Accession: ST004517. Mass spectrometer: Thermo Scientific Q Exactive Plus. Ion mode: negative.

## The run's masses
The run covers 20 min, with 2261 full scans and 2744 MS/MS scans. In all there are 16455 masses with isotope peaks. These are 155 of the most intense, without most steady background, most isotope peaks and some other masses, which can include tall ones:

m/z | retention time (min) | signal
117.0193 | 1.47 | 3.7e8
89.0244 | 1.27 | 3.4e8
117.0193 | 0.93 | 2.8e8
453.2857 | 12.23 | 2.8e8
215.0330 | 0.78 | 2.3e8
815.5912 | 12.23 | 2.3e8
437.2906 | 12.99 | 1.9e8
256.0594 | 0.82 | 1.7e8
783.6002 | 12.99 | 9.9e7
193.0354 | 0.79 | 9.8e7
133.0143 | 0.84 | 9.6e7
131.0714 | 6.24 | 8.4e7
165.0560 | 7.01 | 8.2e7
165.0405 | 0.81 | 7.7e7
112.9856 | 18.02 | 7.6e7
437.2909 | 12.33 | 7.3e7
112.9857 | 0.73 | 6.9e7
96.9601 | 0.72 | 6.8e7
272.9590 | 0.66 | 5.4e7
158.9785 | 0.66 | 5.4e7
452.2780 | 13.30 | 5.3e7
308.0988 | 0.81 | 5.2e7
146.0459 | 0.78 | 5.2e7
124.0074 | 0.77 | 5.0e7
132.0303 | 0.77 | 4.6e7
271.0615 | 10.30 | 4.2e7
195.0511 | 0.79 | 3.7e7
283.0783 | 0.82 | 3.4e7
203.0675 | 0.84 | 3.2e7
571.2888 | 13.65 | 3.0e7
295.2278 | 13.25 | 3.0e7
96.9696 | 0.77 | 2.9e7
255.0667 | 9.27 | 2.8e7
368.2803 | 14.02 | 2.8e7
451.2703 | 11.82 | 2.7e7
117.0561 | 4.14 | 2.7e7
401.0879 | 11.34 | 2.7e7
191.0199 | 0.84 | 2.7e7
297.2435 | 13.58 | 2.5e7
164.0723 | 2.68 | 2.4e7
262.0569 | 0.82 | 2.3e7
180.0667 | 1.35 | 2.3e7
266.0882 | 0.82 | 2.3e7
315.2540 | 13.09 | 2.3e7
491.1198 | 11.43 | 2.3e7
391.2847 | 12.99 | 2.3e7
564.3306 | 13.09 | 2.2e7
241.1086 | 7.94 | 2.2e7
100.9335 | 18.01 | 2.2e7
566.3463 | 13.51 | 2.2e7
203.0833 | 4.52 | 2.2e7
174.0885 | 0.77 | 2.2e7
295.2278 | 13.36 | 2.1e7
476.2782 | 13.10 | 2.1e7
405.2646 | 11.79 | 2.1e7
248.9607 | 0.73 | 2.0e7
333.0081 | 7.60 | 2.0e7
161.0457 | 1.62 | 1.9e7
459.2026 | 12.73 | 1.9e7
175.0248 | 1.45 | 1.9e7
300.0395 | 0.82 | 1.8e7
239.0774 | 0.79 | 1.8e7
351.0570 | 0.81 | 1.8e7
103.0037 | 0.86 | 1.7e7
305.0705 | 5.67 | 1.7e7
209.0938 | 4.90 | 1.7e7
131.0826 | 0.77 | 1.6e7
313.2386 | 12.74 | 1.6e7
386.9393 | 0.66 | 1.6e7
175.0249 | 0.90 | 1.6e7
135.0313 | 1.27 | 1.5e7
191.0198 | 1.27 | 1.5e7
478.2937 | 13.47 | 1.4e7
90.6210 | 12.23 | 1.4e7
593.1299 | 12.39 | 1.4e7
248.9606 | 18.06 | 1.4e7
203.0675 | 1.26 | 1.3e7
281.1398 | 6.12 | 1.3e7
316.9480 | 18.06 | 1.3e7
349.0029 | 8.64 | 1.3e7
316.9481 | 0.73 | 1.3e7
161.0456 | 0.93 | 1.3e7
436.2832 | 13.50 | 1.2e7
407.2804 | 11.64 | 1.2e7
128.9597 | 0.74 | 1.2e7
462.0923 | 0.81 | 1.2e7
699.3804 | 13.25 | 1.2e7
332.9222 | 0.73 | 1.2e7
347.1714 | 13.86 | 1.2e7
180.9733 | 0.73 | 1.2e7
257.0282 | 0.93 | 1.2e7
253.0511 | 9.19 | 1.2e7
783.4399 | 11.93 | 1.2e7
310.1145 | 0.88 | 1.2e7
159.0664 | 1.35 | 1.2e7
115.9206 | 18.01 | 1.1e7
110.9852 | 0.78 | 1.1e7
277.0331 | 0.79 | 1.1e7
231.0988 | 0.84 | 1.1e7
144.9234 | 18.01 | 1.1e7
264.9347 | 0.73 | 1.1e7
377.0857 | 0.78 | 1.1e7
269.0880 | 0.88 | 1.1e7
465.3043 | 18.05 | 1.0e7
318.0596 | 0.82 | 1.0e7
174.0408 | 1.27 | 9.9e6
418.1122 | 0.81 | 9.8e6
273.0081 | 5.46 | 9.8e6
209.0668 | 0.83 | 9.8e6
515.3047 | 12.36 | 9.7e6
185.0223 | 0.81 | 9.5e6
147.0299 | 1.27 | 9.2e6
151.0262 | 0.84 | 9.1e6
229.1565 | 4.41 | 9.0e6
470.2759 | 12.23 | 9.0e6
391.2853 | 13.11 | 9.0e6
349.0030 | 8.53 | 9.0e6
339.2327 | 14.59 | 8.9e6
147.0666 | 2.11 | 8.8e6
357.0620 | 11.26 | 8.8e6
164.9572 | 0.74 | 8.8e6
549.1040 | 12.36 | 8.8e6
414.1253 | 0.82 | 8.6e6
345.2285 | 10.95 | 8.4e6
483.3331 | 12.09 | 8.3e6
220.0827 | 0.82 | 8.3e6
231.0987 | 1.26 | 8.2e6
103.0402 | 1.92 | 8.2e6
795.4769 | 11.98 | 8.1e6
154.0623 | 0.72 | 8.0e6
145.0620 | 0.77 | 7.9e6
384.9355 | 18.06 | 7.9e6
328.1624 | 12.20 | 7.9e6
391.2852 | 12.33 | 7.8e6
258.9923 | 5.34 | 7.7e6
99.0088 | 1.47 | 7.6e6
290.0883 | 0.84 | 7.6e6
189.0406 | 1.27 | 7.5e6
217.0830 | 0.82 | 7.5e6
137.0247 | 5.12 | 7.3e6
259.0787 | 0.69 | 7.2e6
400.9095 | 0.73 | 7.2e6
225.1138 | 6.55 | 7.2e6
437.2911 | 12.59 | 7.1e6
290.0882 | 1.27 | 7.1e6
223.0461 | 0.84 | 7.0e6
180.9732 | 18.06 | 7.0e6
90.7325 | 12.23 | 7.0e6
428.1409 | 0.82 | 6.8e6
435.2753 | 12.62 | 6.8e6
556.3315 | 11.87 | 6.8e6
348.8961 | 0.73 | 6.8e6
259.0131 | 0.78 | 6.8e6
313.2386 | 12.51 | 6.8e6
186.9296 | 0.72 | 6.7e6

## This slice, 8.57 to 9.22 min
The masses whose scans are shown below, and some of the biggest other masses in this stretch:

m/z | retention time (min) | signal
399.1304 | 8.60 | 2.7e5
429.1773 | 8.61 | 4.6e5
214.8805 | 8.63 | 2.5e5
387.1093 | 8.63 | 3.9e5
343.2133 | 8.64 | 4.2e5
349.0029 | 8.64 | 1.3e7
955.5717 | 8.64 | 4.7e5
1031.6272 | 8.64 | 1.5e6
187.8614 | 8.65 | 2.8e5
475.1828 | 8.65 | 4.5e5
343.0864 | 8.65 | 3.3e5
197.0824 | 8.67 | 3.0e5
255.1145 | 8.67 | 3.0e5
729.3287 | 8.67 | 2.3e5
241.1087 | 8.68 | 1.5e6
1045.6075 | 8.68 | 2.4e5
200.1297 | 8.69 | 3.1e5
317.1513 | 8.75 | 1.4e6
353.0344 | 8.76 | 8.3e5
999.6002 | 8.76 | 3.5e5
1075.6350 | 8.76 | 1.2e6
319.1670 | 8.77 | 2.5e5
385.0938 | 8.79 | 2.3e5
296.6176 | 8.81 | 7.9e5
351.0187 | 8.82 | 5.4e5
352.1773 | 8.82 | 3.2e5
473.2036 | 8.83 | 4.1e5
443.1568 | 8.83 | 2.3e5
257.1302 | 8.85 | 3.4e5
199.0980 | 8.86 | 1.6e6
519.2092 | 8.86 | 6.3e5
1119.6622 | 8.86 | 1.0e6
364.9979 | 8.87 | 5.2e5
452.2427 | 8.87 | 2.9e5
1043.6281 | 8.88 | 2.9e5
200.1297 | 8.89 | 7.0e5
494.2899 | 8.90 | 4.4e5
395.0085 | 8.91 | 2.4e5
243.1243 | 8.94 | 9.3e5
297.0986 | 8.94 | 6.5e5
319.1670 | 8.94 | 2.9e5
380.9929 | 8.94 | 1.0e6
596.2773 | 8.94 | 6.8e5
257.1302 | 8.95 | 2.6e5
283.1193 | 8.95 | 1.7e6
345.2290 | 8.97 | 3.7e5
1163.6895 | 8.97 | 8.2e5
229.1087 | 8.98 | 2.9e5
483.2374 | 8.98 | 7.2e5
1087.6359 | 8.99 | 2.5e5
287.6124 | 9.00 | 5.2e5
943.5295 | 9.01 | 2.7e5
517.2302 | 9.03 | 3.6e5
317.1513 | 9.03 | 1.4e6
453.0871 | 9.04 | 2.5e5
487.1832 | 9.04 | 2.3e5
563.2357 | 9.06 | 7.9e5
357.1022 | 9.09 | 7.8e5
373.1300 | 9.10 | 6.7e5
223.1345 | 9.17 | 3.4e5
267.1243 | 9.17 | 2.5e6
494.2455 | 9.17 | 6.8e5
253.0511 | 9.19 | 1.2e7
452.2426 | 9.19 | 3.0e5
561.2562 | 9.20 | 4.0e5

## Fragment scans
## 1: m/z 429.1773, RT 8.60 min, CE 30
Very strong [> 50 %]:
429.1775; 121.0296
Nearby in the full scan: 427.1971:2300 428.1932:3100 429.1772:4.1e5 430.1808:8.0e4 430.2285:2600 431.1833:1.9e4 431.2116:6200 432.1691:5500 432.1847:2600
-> Ion C20H29O10-, likely [M-H]- of C20H30O10; structure open. (p = 0.97). Class: Benzene and substituted derivatives.
Annotated peaks: 429.1775 = C20H29O10- precursor | 121.0296 = C7H5O2-
Chance of each structure for C20H30O10 [M-H]-: O=C(O)c1ccc(C(=O)OCCOCCOCCOCCOCCOCCO)cc1 (in silico) (0.15) | O=C(O)c1cccc(C(=O)OCCOCCOCCOCCOCCOCCO)c1 (in silico) (0.03) | not listed (0.82)

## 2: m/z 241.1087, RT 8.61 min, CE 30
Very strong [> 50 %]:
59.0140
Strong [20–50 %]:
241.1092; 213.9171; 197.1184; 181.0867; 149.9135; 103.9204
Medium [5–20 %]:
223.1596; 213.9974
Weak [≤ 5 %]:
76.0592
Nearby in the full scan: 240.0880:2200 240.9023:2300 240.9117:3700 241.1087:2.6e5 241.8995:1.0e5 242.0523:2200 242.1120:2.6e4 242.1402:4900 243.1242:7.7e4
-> Ion formula C12H17O5-; adduct and structure open. (p = 1.00).
Annotated peaks: 241.1092 = C12H17O5- precursor | 197.1184 = C11H17O3- | 181.0867 = C10H13O3- | 59.0140 = C2H3O2-

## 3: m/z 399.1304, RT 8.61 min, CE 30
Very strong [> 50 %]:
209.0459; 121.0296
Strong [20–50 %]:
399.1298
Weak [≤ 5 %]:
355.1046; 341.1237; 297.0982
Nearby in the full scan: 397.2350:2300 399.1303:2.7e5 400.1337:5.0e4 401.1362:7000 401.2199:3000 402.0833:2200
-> Ion C18H23O10-, likely [M-H]- of C18H24O10; structure open. (p = 0.96). Class: Benzene and substituted derivatives.
Annotated peaks: 399.1298 = C18H23O10- precursor | 355.1046 = C16H19O9- | 341.1237 = C16H21O8- | 209.0459 = C10H9O5- | 121.0296 = C7H5O2-
Chance of each structure for C18H24O10 [M-H]-: O=C(O)COCCOCCOCCOC(=O)c1ccc(C(=O)OCCO)cc1 (in silico) (0.17) | not listed (0.83)

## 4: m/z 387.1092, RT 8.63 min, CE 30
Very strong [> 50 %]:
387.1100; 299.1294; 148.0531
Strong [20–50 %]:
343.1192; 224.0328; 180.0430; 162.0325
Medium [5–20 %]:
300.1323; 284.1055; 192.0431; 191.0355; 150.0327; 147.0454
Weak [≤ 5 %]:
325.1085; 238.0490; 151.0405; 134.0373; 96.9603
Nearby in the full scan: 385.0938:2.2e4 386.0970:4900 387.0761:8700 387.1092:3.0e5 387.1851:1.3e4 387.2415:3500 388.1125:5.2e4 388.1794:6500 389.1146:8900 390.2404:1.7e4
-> Ion C20H19O8-, likely [M-H]- of C20H20O8; structure open. (p = 0.98).
Annotated peaks: 387.1100 = C20H19O8- precursor | 343.1192 = C19H19O6- | 299.1294 = C18H19O4- | 284.1055 = C17H16O4-• | 224.0328 = C10H8O6-• | 192.0431 = C10H8O4-• | 191.0355 = C10H7O4- | 180.0430 = C9H8O4-• | 162.0325 = C9H6O3-• | 151.0405 = C8H7O3- | 148.0531 = C9H8O2-• | 147.0454 = C9H7O2-

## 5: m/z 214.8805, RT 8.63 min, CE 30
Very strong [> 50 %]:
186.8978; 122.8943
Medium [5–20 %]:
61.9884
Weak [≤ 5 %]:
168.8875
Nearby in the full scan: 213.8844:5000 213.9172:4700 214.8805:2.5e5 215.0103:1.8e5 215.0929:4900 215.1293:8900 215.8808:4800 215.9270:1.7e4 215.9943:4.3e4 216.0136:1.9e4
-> Reads as inorganic or metal-containing ion. (p = 0.80)

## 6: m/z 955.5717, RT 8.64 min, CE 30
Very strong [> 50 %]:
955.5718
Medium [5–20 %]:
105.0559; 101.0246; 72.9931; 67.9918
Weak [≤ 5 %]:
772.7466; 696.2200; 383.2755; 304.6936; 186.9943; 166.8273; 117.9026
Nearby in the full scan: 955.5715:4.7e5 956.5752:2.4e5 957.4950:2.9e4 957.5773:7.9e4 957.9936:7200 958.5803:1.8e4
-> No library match. Formula: undetermined.

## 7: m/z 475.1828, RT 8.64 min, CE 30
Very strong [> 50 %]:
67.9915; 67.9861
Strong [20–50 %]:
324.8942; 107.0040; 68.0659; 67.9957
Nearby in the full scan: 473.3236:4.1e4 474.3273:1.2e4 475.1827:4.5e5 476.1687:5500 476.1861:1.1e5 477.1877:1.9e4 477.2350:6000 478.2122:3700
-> Ion formula C21H31O12-; adduct and structure open. Another ion of the same compound would help confirm this. Some main peaks are unassigned, so the spectrum may be mixed.

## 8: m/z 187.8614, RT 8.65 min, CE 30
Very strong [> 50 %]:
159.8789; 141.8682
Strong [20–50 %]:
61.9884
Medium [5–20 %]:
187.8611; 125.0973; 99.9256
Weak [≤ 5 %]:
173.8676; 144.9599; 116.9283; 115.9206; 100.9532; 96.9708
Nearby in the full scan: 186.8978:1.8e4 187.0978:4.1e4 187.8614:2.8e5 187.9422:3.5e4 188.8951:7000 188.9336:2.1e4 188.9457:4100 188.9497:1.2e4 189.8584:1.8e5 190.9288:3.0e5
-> Reads as inorganic or metal-containing ion. (p = 0.80)

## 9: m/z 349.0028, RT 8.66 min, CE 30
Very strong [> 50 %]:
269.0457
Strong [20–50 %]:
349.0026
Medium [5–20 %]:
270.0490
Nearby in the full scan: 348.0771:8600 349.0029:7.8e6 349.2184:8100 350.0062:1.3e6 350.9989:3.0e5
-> Ion C15H9O8S-, likely [M-H]- of C15H10O8S; structure open. (p = 0.96).
Annotated peaks: 349.0026 = C15H9O8S- precursor | 269.0457 = C15H9O5-

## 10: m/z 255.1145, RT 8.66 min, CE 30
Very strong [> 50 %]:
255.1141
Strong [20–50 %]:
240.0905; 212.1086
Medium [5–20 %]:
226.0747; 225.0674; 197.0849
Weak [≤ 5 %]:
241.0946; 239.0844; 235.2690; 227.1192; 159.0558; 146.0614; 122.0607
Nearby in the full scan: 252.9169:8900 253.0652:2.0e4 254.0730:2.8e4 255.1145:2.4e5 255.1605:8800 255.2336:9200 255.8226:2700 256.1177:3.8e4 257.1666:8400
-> Ion formula C15H15N2O2-; adduct and structure open. (p = 0.99).
Annotated peaks: 255.1141 = C15H15N2O2- precursor | 240.0905 = C14H12N2O2-• | 227.1192 = C14H15N2O- | 226.0747 = C13H10N2O2-• | 225.0674 = C13H9N2O2- | 212.1086 = C14H14NO- | 197.0849 = C13H11NO-• | 159.0558 = C9H7N2O- | 146.0614 = C9H8NO- | 122.0607 = C7H8NO-

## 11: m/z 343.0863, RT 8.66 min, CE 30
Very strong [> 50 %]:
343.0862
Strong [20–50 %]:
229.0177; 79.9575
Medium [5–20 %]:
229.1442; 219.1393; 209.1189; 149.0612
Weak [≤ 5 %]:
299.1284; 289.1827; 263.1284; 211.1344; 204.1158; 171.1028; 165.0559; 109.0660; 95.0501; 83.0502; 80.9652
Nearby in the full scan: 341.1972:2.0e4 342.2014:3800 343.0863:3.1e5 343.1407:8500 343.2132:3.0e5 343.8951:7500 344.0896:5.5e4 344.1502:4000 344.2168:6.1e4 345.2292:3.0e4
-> Ion C15H19O7S-, likely [M-H]- of C15H20O7S; structure open. (p = 0.86) The spectrum may be mixed.
Annotated peaks: 343.0862 = C15H19O7S- precursor | 263.1284 = C15H19O4- | 229.0177 = C9H9O5S- | 219.1393 = C14H19O2- | 211.1344 = C12H19O3- | 209.1189 = C12H17O3- | 171.1028 = C9H15O3- | 165.0559 = C9H9O3- | 149.0612 = C9H9O2- | 95.0501 = C6H7O- | 83.0502 = C5H7O- | 80.9652 = HO3S-
Chance of each structure for C15H20O7S [M-H]-: gamma-CEHC sulfate, Cc1c(OS(=O)(=O)O)cc2c(c1C)OC(C)(CCC(=O)O)CC2 (0.21) | not listed (0.79)

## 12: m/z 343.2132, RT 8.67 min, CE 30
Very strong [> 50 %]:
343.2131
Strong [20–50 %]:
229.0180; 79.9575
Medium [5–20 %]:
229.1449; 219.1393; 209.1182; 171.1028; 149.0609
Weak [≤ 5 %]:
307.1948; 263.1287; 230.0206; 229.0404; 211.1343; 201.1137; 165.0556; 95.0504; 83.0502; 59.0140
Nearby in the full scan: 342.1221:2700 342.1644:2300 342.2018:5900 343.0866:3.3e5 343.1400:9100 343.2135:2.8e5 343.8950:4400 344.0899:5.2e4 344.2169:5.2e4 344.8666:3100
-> Ion C18H31O6-, likely [M-H]- of C18H32O6; structure open. The spectrum may be mixed.

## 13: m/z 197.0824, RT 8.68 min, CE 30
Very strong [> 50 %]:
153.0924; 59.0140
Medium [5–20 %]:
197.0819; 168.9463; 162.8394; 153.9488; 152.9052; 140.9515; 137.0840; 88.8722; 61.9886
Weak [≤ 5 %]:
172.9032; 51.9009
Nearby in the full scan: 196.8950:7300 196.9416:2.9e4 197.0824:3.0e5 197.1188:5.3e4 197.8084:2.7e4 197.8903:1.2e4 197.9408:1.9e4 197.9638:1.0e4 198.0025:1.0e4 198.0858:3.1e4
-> Ion C10H13O4-, likely [M-H]- of C10H14O4; structure open. (p = 0.76).
Annotated peaks: 197.0819 = C10H13O4- precursor | 153.0924 = C9H13O2- | 59.0140 = C2H3O2-

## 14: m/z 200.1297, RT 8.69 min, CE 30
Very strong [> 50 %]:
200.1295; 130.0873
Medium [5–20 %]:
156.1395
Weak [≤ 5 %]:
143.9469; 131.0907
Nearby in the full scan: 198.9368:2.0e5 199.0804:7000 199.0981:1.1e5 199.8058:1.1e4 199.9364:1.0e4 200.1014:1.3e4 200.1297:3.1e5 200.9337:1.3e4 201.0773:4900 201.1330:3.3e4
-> Ion C10H18NO3-, likely [M-H]- of C10H19NO3; structure open. (p = 0.99). Class: Carboxylic acids and derivatives.
Annotated peaks: 200.1295 = C10H18NO3- precursor | 156.1395 = C9H18NO- | 130.0873 = C6H12NO2-
Chance of each structure for C10H19NO3 [M-H]-: C4:0 N-Acyl Leucine, CCCC(=O)NC(CC(C)C)C(=O)O (0.19) | N-butyryl-isoleucine, CCCC(=O)NC(C(=O)O)C(C)CC (0.03) | not listed (0.78)

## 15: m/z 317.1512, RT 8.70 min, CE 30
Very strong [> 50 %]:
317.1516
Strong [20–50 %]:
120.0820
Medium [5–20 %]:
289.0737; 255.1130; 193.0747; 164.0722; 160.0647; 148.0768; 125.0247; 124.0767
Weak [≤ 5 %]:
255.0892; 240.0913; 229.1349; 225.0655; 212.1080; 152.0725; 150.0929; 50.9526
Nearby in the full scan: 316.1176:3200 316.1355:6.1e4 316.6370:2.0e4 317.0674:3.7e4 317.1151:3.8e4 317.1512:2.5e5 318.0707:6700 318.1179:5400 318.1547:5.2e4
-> Tentative composition C17H21N2O4-. (p = 0.90).
Annotated peaks: 317.1516 = C17H21N2O4- precursor | 255.1130 = C15H15N2O2- | 255.0892 = C15H13NO3-• | 240.0913 = C14H12N2O2-• | 229.1349 = C14H17N2O- | 212.1080 = C14H14NO- | 193.0747 = C10H11NO3-• | 164.0722 = C9H10NO2- | 160.0647 = C9H8N2O-• | 152.0725 = C8H10NO2- | 150.0929 = C9H12NO- | 148.0768 = C9H10NO- | 125.0247 = C6H5O3- | 124.0767 = C7H10NO- | 120.0820 = C8H10N-

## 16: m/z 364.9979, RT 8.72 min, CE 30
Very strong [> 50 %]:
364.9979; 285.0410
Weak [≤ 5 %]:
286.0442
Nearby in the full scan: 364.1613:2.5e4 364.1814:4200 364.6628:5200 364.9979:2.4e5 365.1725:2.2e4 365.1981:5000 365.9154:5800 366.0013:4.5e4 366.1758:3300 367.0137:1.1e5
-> Ion C15H9O9S-, likely [M-H]- of C15H10O9S; structure open. (p = 0.94).
Annotated peaks: 364.9979 = C15H9O9S- precursor | 285.0410 = C15H9O6-
Chance of each structure for C15H10O9S [M-H]-: Luteolin 7-sulfate, O=c1cc(-c2ccc(O)c(O)c2)oc2cc(OS(=O)(=O)O)cc(O)c12 (0.13) | not listed (0.87)

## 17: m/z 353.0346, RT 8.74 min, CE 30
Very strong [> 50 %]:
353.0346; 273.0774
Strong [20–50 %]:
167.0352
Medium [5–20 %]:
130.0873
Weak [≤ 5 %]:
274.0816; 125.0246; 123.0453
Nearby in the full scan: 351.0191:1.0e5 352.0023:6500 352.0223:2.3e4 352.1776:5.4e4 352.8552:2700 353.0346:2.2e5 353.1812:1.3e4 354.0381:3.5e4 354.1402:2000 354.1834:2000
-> Ion C15H13O8S-, likely [M-H]- of C15H14O8S; structure open. (p = 0.99).
Annotated peaks: 353.0346 = C15H13O8S- precursor | 273.0774 = C15H13O5- | 167.0352 = C8H7O4- | 123.0453 = C7H7O2-
Chance of each structure for C15H14O8S [M-H]-: Dihydronaringenin-O-sulphate, O=C(CCc1ccc(OS(=O)(=O)O)cc1)c1c(O)cc(O)cc1O (0.12) | not listed (0.88)

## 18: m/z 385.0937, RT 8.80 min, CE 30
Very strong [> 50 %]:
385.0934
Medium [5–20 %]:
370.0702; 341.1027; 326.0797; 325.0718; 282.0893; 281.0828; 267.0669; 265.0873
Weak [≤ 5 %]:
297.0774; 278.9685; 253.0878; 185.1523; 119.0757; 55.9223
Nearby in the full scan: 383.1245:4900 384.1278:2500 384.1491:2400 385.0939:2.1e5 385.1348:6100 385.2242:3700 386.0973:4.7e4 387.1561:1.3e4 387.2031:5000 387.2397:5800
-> Ion formula C20H17O8-; adduct and structure open. (p = 1.00).
Annotated peaks: 385.0934 = C20H17O8- precursor | 370.0702 = C19H14O8-• | 341.1027 = C19H17O6- | 326.0797 = C18H14O6-• | 325.0718 = C18H13O6- | 297.0774 = C17H13O5- | 282.0893 = C17H14O4-• | 281.0828 = C17H13O4- | 267.0669 = C16H11O4- | 265.0873 = C17H13O3- | 253.0878 = C16H13O3-

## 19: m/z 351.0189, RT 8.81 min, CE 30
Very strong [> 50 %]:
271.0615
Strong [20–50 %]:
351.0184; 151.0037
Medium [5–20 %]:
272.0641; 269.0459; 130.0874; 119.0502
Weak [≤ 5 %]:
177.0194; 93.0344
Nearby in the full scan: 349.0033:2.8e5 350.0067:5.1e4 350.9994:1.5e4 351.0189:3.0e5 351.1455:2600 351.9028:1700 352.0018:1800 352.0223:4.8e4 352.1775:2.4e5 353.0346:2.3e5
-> Ion C15H11O8S-, likely [M-H]- of C15H12O8S; structure open. (p = 0.98). Class: Flavonoids.
Annotated peaks: 351.0184 = C15H11O8S- precursor | 271.0615 = C15H11O5- | 269.0459 = C15H9O5- | 119.0502 = C8H7O-

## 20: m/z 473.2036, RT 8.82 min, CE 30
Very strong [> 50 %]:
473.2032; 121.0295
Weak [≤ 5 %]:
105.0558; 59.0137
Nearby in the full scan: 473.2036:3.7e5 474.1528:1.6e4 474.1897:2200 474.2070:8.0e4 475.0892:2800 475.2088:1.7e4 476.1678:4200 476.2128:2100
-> Tentative composition C22H33O11-. (p = 0.59).
Annotated peaks: 473.2032 = C22H33O11- precursor | 121.0295 = C7H5O2- | 59.0137 = C2H3O2-
Chance of each structure for C22H34O11 [M-H]-: O=C(O)c1ccc(C(=O)OCCOCCOCCOCCOCCOCCOCCO)cc1 (in silico) (0.08) | O=C(O)c1ccccc1C(=O)OCCOCCOCCOCCOCCOCCOCCO (in silico) (0.03) | O=C(O)c1cccc(C(=O)OCCOCCOCCOCCOCCOCCOCCO)c1 (in silico) (0.03) | not listed (0.86)

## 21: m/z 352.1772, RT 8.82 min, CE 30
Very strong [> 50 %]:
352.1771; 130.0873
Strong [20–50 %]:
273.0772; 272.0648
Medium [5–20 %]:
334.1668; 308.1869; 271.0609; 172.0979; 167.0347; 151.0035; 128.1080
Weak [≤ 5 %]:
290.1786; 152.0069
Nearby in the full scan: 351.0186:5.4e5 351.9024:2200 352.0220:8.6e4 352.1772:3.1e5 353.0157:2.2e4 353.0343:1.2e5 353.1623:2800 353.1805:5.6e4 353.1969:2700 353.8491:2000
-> Tentatively CCC(C)C(NC(=O)CC1CCC(=O)C1CC=CCC(=O)O)C(=O)O or a related isomer (C18H27NO6, [M-H]-). (p = 0.50). Class: Carboxylic acids and derivatives.
Annotated peaks: 352.1771 = C18H26NO6- precursor | 334.1668 = C18H24NO5- | 308.1869 = C17H26NO4- | 172.0979 = C8H14NO3- | 167.0347 = C8H7O4- | 130.0873 = C6H12NO2- | 128.1080 = C7H14NO-
Chance of each structure for C18H27NO6 [M-H]-: CCC(C)C(NC(=O)CC1CCC(=O)C1CC=CCC(=O)O)C(=O)O (0.37) | not listed (0.63)

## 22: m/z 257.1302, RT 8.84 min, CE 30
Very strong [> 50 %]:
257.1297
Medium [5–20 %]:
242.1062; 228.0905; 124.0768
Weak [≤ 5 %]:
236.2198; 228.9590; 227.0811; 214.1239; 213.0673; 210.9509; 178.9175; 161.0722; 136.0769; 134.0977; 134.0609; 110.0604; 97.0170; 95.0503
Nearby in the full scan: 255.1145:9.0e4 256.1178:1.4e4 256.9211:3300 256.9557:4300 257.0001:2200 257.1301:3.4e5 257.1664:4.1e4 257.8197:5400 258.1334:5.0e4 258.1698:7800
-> Tentative composition C15H17N2O2-. (p = 0.83).
Annotated peaks: 257.1297 = C15H17N2O2- precursor | 242.1062 = C14H14N2O2-• | 228.0905 = C13H12N2O2-• | 214.1239 = C14H16NO- | 213.0673 = C12H9N2O2- | 161.0722 = C9H9N2O- | 136.0769 = C8H10NO- | 134.0977 = C9H12N- | 134.0609 = C8H8NO- | 124.0768 = C7H10NO- | 110.0604 = C6H8NO- | 97.0170 = C4H3NO2-• | 95.0503 = C6H7O-

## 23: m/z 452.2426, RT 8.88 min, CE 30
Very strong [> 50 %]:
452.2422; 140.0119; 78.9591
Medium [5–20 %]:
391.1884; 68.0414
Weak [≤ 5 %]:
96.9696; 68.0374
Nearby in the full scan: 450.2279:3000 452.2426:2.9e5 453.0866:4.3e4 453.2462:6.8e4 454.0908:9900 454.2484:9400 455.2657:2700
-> Ion C20H39NO8P-, likely [M-H]- of C20H40NO8P; structure open. (p = 0.92).
Annotated peaks: 452.2422 = C20H39NO8P- precursor | 391.1884 = C18H32O7P- | 140.0119 = C2H7NO4P- | 96.9696 = H2O4P- | 78.9591 = O3P-

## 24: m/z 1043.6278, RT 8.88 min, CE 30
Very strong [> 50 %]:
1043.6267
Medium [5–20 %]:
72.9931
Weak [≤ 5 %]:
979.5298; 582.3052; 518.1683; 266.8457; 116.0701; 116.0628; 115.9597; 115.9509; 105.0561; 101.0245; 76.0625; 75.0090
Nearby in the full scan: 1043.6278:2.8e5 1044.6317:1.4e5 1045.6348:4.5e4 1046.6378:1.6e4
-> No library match. Formula: undetermined.

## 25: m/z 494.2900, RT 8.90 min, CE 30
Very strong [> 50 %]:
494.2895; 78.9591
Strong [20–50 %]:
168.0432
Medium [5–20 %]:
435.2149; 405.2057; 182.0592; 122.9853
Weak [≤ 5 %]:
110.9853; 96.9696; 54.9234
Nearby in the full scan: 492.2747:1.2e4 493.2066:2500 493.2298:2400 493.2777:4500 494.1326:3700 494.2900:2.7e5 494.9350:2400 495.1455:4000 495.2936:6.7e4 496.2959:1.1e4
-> Ion C23H45NO8P-, likely [M-H]- of C23H46NO8P; structure open. (p = 0.74). Class: Glycerophospholipids.
Annotated peaks: 494.2895 = C23H45NO8P- precursor | 435.2149 = C20H36O8P- | 405.2057 = C19H34O7P- | 182.0592 = C5H13NO4P- | 168.0432 = C4H11NO4P- | 122.9853 = C2H4O4P- | 78.9591 = O3P-

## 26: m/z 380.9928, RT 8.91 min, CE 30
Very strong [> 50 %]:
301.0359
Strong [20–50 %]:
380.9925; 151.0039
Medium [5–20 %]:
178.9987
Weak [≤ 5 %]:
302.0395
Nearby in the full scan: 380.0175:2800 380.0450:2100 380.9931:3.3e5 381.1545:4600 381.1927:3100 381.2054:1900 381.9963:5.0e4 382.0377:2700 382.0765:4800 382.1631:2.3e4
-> Tentatively quercetin 3'-sulfate, O=c1c(O)c(-c2ccc(O)c(OS(=O)(=O)O)c2)oc2cc(O)cc(O)c12 or a related isomer (C15H10O10S, [M-H]-). (p = 0.52). Class: Flavonoids.
Annotated peaks: 380.9925 = C15H9O10S- precursor | 301.0359 = C15H9O7-

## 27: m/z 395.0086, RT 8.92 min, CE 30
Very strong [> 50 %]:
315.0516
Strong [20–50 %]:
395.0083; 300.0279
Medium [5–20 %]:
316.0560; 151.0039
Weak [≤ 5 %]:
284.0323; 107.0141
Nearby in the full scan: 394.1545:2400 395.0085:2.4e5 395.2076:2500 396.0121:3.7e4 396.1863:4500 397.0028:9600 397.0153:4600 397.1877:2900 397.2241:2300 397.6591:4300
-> Ion formula C16H11O10S-; adduct and structure open. (p = 0.99). Class: Flavonoids.
Annotated peaks: 395.0083 = C16H11O10S- precursor | 315.0516 = C16H11O7- | 300.0279 = C15H8O7-•

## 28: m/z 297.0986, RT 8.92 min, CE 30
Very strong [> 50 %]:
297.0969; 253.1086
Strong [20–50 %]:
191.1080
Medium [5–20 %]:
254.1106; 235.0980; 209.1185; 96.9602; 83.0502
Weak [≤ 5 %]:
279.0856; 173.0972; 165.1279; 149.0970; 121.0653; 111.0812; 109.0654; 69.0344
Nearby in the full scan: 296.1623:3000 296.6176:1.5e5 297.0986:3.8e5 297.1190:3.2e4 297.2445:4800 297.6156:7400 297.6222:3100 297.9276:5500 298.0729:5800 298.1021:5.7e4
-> Ion C14H17O7-, likely [M-H]- of C14H18O7; structure open. (p = 0.98).
Annotated peaks: 297.0969 = C14H17O7- precursor | 253.1086 = C13H17O5- | 235.0980 = C13H15O4- | 209.1185 = C12H17O3- | 191.1080 = C12H15O2- | 149.0970 = C10H13O- | 121.0653 = C8H9O- | 109.0654 = C7H9O- | 83.0502 = C5H7O-

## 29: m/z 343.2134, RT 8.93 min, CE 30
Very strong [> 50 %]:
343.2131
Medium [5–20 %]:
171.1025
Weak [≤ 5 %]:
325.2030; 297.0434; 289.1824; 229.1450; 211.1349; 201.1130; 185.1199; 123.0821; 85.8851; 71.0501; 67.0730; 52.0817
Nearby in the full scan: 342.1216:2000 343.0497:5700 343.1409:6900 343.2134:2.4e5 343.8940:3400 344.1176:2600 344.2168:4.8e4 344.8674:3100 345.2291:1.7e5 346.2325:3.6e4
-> Ion formula C18H31O6-; adduct and structure open. (p = 1.00). Class: Fatty Acyls.
Annotated peaks: 343.2131 = C18H31O6- precursor | 325.2030 = C18H29O5- | 289.1824 = C18H25O3- | 229.1450 = C12H21O4- | 211.1349 = C12H19O3- | 201.1130 = C10H17O4- | 171.1025 = C9H15O3- | 123.0821 = C8H11O- | 71.0501 = C4H7O-

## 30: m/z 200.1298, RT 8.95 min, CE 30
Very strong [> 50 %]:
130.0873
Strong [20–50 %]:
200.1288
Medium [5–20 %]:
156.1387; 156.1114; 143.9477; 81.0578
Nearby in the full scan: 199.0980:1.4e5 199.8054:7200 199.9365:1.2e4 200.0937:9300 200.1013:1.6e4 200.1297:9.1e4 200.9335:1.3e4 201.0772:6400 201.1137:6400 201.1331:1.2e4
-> Ion C10H18NO3-, likely [M-H]- of C10H19NO3; structure open. (p = 0.99). Class: Carboxylic acids and derivatives.
Annotated peaks: 200.1288 = C10H18NO3- precursor | 156.1387 = C9H18NO- | 130.0873 = C6H12NO2-
Chance of each structure for C10H19NO3 [M-H]-: C4:0 N-Acyl Leucine, CCCC(=O)NC(CC(C)C)C(=O)O (0.26) | N-butyryl-isoleucine, CCCC(=O)NC(C(=O)O)C(C)CC (0.05) | not listed (0.69)

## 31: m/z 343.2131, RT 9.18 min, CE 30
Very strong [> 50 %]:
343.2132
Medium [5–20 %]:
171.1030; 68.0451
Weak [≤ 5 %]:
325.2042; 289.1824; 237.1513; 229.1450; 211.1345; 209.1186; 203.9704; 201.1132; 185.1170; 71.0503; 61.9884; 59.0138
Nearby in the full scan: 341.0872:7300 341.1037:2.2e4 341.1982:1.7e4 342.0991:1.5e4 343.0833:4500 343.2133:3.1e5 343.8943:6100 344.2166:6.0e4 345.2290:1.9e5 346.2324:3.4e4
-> Ion formula C18H31O6-; adduct and structure open. (p = 1.00). Class: Fatty Acyls.
Annotated peaks: 343.2132 = C18H31O6- precursor | 289.1824 = C18H25O3- | 229.1450 = C12H21O4- | 211.1345 = C12H19O3- | 209.1186 = C12H17O3- | 201.1132 = C10H17O4- | 171.1030 = C9H15O3- | 71.0503 = C4H7O- | 59.0138 = C2H3O2-

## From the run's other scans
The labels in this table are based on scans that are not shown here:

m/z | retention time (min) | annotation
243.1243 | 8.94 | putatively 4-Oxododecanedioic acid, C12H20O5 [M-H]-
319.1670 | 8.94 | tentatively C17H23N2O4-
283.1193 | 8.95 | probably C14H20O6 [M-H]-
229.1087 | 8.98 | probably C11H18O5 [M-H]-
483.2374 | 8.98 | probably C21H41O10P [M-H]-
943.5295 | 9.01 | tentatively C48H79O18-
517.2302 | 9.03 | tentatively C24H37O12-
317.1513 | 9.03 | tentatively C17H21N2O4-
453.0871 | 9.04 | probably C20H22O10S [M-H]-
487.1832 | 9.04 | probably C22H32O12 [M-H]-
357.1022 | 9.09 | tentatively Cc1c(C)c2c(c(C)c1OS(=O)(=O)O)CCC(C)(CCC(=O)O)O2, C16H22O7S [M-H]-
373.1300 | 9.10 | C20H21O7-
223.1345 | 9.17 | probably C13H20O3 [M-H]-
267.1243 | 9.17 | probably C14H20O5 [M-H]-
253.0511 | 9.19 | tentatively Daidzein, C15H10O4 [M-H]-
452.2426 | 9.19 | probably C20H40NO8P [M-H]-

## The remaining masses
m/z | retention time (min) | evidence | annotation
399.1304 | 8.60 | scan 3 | probably C18H24O10 [M-H]-
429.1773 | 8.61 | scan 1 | probably C20H30O10 [M-H]-
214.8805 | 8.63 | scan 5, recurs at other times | probably an inorganic or metal-containing ion (perhaps background, or a peak's tail)
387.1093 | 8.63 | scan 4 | probably C20H20O8 [M-H]-
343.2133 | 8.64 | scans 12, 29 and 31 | probably C18H32O6 [M-H]- (the spectrum may be mixed)
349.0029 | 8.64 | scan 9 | probably C15H10O8S [M-H]-
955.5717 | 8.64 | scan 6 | unknown
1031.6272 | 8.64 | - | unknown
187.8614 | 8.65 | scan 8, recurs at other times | probably an inorganic or metal-containing ion (perhaps background, or a peak's tail)
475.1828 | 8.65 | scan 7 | probably C21H31O12- (the spectrum may be mixed)
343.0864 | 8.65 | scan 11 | probably C15H20O7S [M-H]- (the spectrum may be mixed)
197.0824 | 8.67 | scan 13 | probably C10H14O4 [M-H]-
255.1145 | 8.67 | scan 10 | C15H15N2O2-
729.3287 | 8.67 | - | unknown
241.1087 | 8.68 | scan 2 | C12H17O5-
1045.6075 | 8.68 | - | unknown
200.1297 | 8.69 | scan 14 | probably C10H19NO3 [M-H]-
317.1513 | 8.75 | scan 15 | tentatively C17H21N2O4-
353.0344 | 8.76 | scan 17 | probably C15H14O8S [M-H]-
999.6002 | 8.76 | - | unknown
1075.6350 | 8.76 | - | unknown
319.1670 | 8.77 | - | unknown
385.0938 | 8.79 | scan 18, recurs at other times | C20H17O8- (perhaps background, or a peak's tail)
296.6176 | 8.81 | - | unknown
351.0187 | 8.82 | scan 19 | probably C15H12O8S [M-H]-
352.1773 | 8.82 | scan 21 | tentatively CCC(C)C(NC(=O)CC1CCC(=O)C1CC=CCC(=O)O)C(=O)O or an isomer, C18H27NO6 [M-H]-
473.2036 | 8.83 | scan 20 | tentatively C22H33O11-
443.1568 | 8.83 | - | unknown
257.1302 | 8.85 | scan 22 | tentatively C15H17N2O2-
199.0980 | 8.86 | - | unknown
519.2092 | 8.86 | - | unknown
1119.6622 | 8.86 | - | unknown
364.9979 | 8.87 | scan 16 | probably C15H10O9S [M-H]-
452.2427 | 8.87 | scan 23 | probably C20H40NO8P [M-H]-
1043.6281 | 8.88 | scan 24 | unknown
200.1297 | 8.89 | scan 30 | probably C10H19NO3 [M-H]-
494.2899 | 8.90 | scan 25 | probably C23H46NO8P [M-H]-
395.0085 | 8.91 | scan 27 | C16H11O10S-
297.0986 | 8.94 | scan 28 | probably C14H18O7 [M-H]-
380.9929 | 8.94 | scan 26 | tentatively quercetin 3'-sulfate or an isomer, C15H10O10S [M-H]-
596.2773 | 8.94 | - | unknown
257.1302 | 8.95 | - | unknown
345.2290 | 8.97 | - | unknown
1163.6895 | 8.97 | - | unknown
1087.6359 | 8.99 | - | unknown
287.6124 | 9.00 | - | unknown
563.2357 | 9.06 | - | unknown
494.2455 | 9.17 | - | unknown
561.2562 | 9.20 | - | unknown